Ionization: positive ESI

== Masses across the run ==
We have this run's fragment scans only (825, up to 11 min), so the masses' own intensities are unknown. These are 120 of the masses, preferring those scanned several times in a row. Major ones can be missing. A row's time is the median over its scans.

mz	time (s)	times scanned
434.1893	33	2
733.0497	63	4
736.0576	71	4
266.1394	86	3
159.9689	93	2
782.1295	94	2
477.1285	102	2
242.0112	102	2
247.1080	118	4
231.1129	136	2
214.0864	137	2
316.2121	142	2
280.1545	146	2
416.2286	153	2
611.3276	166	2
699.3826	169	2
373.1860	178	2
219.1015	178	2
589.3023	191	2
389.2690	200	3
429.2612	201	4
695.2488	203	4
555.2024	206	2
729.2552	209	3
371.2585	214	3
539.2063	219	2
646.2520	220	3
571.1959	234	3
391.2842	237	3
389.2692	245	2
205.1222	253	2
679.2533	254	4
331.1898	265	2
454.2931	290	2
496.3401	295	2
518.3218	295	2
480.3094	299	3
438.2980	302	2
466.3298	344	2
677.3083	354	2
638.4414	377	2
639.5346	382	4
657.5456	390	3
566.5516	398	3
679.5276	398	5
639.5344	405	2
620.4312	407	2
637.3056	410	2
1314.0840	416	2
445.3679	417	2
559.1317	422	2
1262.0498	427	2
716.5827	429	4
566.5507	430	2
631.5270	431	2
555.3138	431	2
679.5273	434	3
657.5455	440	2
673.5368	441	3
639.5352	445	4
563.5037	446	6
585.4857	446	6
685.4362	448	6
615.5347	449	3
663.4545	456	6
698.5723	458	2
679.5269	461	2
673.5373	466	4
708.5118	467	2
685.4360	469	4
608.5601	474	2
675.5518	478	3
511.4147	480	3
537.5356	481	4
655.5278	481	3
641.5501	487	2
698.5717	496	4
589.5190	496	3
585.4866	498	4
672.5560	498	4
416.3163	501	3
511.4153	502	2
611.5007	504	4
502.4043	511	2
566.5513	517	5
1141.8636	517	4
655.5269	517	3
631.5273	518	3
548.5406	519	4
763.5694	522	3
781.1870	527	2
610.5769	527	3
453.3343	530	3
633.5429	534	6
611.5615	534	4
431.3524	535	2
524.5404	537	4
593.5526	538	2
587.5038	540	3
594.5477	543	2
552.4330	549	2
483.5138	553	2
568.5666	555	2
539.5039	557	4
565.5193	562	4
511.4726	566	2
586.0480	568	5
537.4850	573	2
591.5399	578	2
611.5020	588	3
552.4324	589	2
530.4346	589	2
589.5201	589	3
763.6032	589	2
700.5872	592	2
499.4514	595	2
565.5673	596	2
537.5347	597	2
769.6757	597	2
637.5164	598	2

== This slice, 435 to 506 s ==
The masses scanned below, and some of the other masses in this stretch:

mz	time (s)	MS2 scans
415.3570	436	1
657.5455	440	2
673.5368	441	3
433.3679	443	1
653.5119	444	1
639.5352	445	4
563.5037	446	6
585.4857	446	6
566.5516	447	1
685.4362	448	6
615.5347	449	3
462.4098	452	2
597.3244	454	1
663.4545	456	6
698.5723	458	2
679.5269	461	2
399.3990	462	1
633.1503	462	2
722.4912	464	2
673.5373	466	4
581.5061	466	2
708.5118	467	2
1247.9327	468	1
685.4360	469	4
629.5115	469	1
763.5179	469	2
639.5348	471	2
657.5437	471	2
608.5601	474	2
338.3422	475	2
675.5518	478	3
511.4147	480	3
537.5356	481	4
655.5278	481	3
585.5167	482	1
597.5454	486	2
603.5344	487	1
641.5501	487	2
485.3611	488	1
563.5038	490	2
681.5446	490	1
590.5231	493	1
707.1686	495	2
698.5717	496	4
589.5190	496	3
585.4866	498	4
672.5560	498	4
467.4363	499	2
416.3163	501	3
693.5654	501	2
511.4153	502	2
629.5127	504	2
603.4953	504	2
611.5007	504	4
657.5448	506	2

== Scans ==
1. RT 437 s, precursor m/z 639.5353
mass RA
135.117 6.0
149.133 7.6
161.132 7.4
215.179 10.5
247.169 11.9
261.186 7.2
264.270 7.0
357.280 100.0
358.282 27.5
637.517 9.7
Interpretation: Ion formula probably C42H71O4+.

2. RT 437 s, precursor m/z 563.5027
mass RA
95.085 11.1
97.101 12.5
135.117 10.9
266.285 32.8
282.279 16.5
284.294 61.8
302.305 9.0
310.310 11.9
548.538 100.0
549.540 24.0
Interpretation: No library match. Formula: undetermined. Low-mass fragments fit 97.101 C7H13+.

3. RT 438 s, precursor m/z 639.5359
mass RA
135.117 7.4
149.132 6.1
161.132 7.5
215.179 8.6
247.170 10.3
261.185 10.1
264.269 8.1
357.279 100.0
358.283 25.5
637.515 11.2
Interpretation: Ion formula probably C42H71O4+. Estimated probability 0.90. Likely class: Steroids and steroid derivatives.

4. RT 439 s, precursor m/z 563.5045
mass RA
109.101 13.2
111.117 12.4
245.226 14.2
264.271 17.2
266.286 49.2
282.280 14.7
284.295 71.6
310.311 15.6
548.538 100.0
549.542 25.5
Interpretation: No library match. Formula: undetermined. Low-mass fragments fit 111.117 C8H15+, 109.101 C8H13+.

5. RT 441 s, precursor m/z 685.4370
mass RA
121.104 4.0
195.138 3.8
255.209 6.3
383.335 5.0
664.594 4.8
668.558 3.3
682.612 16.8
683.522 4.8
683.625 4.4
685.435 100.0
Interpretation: Composition C42H63NaO4P+; not identified further. This ion alone may not settle the call.

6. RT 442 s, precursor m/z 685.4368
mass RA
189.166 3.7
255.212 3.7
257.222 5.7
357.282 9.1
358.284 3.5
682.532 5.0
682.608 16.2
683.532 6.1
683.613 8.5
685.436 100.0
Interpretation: Ion formula probably C42H63NaO4P+. This ion alone may not settle the call.

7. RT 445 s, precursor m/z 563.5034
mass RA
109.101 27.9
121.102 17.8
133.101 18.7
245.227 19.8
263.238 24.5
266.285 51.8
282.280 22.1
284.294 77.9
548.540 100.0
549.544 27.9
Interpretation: Composition C36H67O4+; not identified further. This scan alone may not settle the call. Some main peaks are unassigned, so the spectrum may be mixed.

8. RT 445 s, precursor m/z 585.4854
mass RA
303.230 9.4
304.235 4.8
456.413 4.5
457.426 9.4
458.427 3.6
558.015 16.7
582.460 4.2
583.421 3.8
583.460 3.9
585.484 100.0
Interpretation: Ion formula probably C36H66NaO4+. This ion alone may not settle the call.

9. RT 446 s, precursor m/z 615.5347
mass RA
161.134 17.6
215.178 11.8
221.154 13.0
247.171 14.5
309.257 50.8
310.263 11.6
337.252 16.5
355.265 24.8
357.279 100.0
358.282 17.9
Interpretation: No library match. Candidate ion formulas, none certain: C40H71O4+ 0.82. Top candidate: [M+H]+ of C40H70O4.

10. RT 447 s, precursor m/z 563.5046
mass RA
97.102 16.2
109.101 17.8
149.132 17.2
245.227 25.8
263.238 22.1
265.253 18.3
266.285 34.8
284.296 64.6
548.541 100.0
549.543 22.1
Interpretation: Ion formula probably C36H67O4+. This scan alone may not settle the call.

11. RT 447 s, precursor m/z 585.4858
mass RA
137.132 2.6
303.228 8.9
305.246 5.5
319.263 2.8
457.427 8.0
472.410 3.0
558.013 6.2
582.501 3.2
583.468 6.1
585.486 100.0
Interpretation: Ion formula probably C36H66NaO4+. This ion alone may not settle the call.

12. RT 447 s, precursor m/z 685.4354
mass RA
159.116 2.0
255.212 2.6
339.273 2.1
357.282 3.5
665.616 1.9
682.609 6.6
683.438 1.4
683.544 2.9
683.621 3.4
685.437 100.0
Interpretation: Composition C42H63NaO4P+; not identified further. This ion alone may not settle the call.

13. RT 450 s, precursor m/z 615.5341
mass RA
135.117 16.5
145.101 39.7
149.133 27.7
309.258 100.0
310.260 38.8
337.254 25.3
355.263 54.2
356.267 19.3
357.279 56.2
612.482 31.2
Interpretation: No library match. Candidate ion formulas, none certain: C40H71O4+ 0.34. Low-mass fragments fit 145.101 C11H13+, 135.117 C10H15+.

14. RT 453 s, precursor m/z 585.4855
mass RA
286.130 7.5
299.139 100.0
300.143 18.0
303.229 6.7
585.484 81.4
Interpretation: Ion formula probably C36H66NaO4+. This ion alone may not settle the call.

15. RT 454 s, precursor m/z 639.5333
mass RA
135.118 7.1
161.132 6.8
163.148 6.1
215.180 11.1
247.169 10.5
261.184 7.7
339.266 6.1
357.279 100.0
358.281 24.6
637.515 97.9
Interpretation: Ion formula probably C42H71O4+.

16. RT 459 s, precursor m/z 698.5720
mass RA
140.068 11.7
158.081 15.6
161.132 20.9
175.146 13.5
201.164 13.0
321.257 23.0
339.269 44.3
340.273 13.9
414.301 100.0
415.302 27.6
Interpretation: Ion formula probably C44H76NO5+. This ion alone may not settle the call. Estimated probability 0.59.

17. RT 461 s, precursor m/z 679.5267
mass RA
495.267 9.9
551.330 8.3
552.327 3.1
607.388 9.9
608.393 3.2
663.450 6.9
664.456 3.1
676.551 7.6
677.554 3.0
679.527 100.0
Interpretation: Ion formula probably C42H72NaO5+. This ion alone may not settle the call.

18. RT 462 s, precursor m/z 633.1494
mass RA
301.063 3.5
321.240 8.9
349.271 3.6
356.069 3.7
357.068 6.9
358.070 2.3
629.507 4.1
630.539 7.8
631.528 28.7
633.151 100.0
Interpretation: Likely siloxane background ion. This scan alone may not settle the call. Estimated probability 0.93.

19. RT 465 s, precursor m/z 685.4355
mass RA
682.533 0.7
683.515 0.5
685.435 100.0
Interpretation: Composition C42H63NaO4P+; not identified further. This ion alone may not settle the call.

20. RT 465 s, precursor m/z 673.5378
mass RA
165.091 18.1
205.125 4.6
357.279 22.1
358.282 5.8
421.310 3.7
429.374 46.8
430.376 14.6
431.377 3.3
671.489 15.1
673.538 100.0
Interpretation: Ion formula probably C42H73O6+. This scan alone may not settle the call. Estimated probability 0.60.
Structure candidates for C42H72O6 [M+H]+, most likely first: CCCCCCCCC=CCCCCCCCC(=O)OC1CCC2(C)C(C1)CC(O)C1C2CC(O)C2(C)C(C(C)CCC(=O)O)CCC12 (0.13); other (0.87)

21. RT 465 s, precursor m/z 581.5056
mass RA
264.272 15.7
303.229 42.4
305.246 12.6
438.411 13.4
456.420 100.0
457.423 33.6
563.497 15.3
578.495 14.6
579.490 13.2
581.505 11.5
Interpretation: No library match. Formula: undetermined.

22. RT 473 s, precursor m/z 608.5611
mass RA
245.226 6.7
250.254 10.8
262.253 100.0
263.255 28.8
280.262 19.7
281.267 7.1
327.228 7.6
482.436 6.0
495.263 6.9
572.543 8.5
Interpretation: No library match. Candidate ion formulas, none certain: C38H74NO4+ 0.16.

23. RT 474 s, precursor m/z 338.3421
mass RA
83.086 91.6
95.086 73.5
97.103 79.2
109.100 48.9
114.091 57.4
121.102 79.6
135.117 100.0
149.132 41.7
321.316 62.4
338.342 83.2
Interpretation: Ion C22H44NO+, likely [M+H]+ of C22H43NO; structure open. Estimated probability 0.96.

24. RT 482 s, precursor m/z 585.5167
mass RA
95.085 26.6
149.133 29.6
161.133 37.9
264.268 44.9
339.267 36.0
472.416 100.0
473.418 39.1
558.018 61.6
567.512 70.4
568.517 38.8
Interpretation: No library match. Formula: undetermined. Low-mass fragments fit 161.133 C12H17+, 149.133 C11H17+.

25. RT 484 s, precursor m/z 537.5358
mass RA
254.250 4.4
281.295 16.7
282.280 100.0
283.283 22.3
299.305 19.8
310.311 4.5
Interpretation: [M+H]+ of C34H68N2O2; a weak lead is N-[2-(hexadecanoylamino)ethyl]hexadecanamide, CCCCCCCCCCCCCCCC(=O)NCCNC(=O)CCCCCCCCCCCCCCC or something close to it. Estimated probability 0.68. Likely class: Fatty Acyls.

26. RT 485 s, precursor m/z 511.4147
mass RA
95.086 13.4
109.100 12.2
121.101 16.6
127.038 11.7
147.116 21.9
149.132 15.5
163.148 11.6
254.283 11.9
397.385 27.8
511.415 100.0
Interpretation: Ion formula probably C34H55O3+. This scan alone may not settle the call. Estimated probability 0.78.

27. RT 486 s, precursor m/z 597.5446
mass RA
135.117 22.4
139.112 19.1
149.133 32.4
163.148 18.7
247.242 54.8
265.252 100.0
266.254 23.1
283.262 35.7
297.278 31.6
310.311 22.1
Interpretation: Ion C37H73O5+, likely [M+H]+ of C37H72O5; structure open. Estimated probability 0.82. Likely class: Fatty Acyls.
Structure candidates for C37H72O5 [M+H]+, most likely first: (18-methoxy-18-oxooctadecan-7-yl) 12-hydroxyoctadecanoate, CCCCCCC(O)CCCCCCCCCCC(=O)OC(CCCCCC)CCCCCCCCCCC(=O)OC (0.26); other (0.74)

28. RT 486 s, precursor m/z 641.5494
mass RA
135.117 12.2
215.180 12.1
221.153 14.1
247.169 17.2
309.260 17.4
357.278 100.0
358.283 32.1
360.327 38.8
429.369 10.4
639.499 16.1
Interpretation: [M+H-H2O]+ of C42H74O5; probably CCCCCCCCCCCCCCCCCC(=O)OC1CCC2(C)C(CCC3C2CC(O)C2(C)C(C(C)CCC(=O)O)CCC32)C1 or a near isomer. Estimated probability 0.73.
Structure candidates, most likely first: CCCCCCCCCCCCCCCCCC(=O)OC1CCC2(C)C(CCC3C2CC(O)C2(C)C(C(C)CCC(=O)O)CCC32)C1 as [M+H-H2O]+ (0.27); CCCCCCCCCCCCCCCCCC(=O)OC1CCC2(C)C(C1)CC(O)C1C2CCC2(C)C(C(C)CCC(=O)O)CCC12 as [M+H-H2O]+ (in silico) (0.06); CCCCCCCC=CCCCCCCCCC(=O)OC1CCC2(C)C(CCC3C2CCC2(C)C(C(C)CCC(=O)O)CCC32)C1 as [M+H]+ (0.05); other (0.62)

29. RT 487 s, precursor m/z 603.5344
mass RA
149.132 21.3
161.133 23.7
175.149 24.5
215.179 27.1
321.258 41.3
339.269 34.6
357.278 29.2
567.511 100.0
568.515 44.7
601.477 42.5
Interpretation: Ion formula probably C39H71O4+.

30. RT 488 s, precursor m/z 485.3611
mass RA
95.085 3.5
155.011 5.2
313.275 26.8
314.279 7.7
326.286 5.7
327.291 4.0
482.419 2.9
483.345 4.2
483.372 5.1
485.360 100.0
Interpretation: Ion formula probably C29H50NaO4+. This ion alone may not settle the call.

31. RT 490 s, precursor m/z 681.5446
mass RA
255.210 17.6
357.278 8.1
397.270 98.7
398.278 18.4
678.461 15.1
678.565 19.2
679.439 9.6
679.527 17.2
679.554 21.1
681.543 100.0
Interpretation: Ion formula probably C44H73O5+. This ion alone may not settle the call.

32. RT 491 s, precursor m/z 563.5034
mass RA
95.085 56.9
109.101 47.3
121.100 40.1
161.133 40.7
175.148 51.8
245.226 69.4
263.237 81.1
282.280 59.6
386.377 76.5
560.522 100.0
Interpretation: Composition C36H67O4+; not identified further. Estimated probability 0.92. Likely class: Fatty Acyls.

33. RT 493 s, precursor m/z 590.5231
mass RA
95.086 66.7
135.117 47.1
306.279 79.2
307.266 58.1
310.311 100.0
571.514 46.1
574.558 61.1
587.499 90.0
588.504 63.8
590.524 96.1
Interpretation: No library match. Formula: undetermined. Low-mass fragments fit 135.117 C10H15+, 95.086 C7H11+.

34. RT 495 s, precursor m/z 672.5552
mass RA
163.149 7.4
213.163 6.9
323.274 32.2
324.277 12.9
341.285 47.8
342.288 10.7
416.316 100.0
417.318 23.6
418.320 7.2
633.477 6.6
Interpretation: [M+H]+ of C42H73NO5; a weak lead is CCCCCCCCCCCCCCCC(=O)OC1CCC2(C)C(CCC3C2CCC2(C)C(C(C)CCC(=O)NCC(=O)O)CCC32)C1 or something close to it. Estimated probability 0.55. Likely class: Steroids and steroid derivatives.

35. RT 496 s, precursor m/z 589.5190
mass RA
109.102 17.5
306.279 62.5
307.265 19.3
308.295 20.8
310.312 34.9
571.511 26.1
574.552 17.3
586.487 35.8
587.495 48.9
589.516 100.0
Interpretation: Ion formula probably C38H69O4+.

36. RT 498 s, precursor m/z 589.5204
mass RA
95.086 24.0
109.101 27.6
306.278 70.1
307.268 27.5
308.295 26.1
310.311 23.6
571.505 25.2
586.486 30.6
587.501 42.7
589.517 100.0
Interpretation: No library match. Formula: undetermined. Low-mass fragments fit 109.101 C8H13+, 95.086 C7H11+.

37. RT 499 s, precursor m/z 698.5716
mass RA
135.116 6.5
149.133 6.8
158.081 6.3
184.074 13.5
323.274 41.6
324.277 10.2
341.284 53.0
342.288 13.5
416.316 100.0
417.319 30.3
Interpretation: [M+H]+ of C44H75NO5; a weak lead is CCCCCCCCC=CCCCCCCCC(=O)OC1CCC2(C)C(CCC3C2CCC2(C)C(C(C)CCC(=O)NCC(=O)O)CCC32)C1 or something close to it. Estimated probability 0.64.

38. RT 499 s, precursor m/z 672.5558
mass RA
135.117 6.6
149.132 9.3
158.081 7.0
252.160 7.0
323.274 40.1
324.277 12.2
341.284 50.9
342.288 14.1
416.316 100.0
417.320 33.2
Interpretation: [M+H]+ of C42H73NO5; a weak lead is CCCCCCCCCCCCCCCC(=O)OC1CCC2(C)C(CCC3C2CCC2(C)C(C(C)CCC(=O)NCC(=O)O)CCC32)C1 or something close to it. Estimated probability 0.51. Likely class: Steroids and steroid derivatives.

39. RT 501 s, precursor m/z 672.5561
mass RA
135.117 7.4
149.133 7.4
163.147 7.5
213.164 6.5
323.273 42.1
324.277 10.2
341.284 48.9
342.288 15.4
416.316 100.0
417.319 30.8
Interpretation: [M+H]+ of C42H73NO5; a weak lead is CCCCCCCCCCCCCCCC(=O)OC1CCC2(C)C(CCC3C2CCC2(C)C(C(C)CCC(=O)NCC(=O)O)CCC32)C1 or something close to it. Estimated probability 0.56. Likely class: Steroids and steroid derivatives.

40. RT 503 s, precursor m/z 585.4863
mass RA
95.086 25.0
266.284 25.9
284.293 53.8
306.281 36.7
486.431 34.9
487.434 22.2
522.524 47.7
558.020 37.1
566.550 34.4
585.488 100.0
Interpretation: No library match. Formula: undetermined.

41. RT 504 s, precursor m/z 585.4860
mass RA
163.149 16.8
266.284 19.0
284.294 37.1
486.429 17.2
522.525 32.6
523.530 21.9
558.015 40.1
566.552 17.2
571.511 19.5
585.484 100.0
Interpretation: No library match. Formula: undetermined.

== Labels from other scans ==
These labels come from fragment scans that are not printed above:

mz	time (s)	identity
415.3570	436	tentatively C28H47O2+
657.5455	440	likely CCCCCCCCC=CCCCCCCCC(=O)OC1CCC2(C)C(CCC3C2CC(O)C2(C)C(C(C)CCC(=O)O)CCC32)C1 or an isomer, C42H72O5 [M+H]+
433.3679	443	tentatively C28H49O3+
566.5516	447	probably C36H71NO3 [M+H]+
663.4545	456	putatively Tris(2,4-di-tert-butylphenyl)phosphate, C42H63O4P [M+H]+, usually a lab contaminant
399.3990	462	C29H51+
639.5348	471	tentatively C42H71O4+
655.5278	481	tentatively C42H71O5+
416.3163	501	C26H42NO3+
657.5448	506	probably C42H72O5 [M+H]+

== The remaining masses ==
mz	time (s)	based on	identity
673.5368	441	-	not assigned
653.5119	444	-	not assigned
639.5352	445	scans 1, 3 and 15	tentatively C42H71O4+
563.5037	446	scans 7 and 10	probably C36H67O4+ (the spectrum may be mixed)
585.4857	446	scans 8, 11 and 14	tentatively C36H66NaO4+
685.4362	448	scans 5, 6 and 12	probably C42H63NaO4P+
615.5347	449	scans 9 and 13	not assigned
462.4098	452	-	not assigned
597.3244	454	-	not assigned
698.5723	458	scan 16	tentatively C44H76NO5+
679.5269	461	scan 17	tentatively C42H72NaO5+
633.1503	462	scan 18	probably a siloxane background ion
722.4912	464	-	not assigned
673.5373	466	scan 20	tentatively C42H73O6+
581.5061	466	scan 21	not assigned
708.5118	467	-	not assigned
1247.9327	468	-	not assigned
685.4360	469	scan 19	probably C42H63NaO4P+
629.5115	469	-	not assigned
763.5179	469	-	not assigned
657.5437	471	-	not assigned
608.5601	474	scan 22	not assigned
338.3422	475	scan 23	probably C22H43NO [M+H]+
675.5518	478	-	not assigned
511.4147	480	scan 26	tentatively C34H55O3+
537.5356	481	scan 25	tentatively N-[2-(hexadecanoylamino)ethyl]hexadecanamide or an isomer, C34H68N2O2 [M+H]+, usually a lab contaminant
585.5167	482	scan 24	not assigned
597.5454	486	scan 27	probably C37H72O5 [M+H]+
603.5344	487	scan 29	tentatively C39H71O4+
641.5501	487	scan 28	likely CCCCCCCCCCCCCCCCCC(=O)OC1CCC2(C)C(CCC3C2CC(O)C2(C)C(C(C)CCC(=O)O)CCC32)C1 or an isomer, C42H74O5 [M+H-H2O]+
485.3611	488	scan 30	tentatively C29H50NaO4+
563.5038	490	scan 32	C36H67O4+
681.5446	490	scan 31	tentatively C44H73O5+
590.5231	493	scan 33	not assigned
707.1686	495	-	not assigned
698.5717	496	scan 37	tentatively CCCCCCCCC=CCCCCCCCC(=O)OC1CCC2(C)C(CCC3C2CCC2(C)C(C(C)CCC(=O)NCC(=O)O)CCC32)C1 or an isomer, C44H75NO5 [M+H]+
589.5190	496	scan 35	tentatively C38H69O4+
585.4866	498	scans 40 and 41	not assigned
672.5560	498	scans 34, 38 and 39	tentatively CCCCCCCCCCCCCCCC(=O)OC1CCC2(C)C(CCC3C2CCC2(C)C(C(C)CCC(=O)NCC(=O)O)CCC32)C1 or an isomer, C42H73NO5 [M+H]+
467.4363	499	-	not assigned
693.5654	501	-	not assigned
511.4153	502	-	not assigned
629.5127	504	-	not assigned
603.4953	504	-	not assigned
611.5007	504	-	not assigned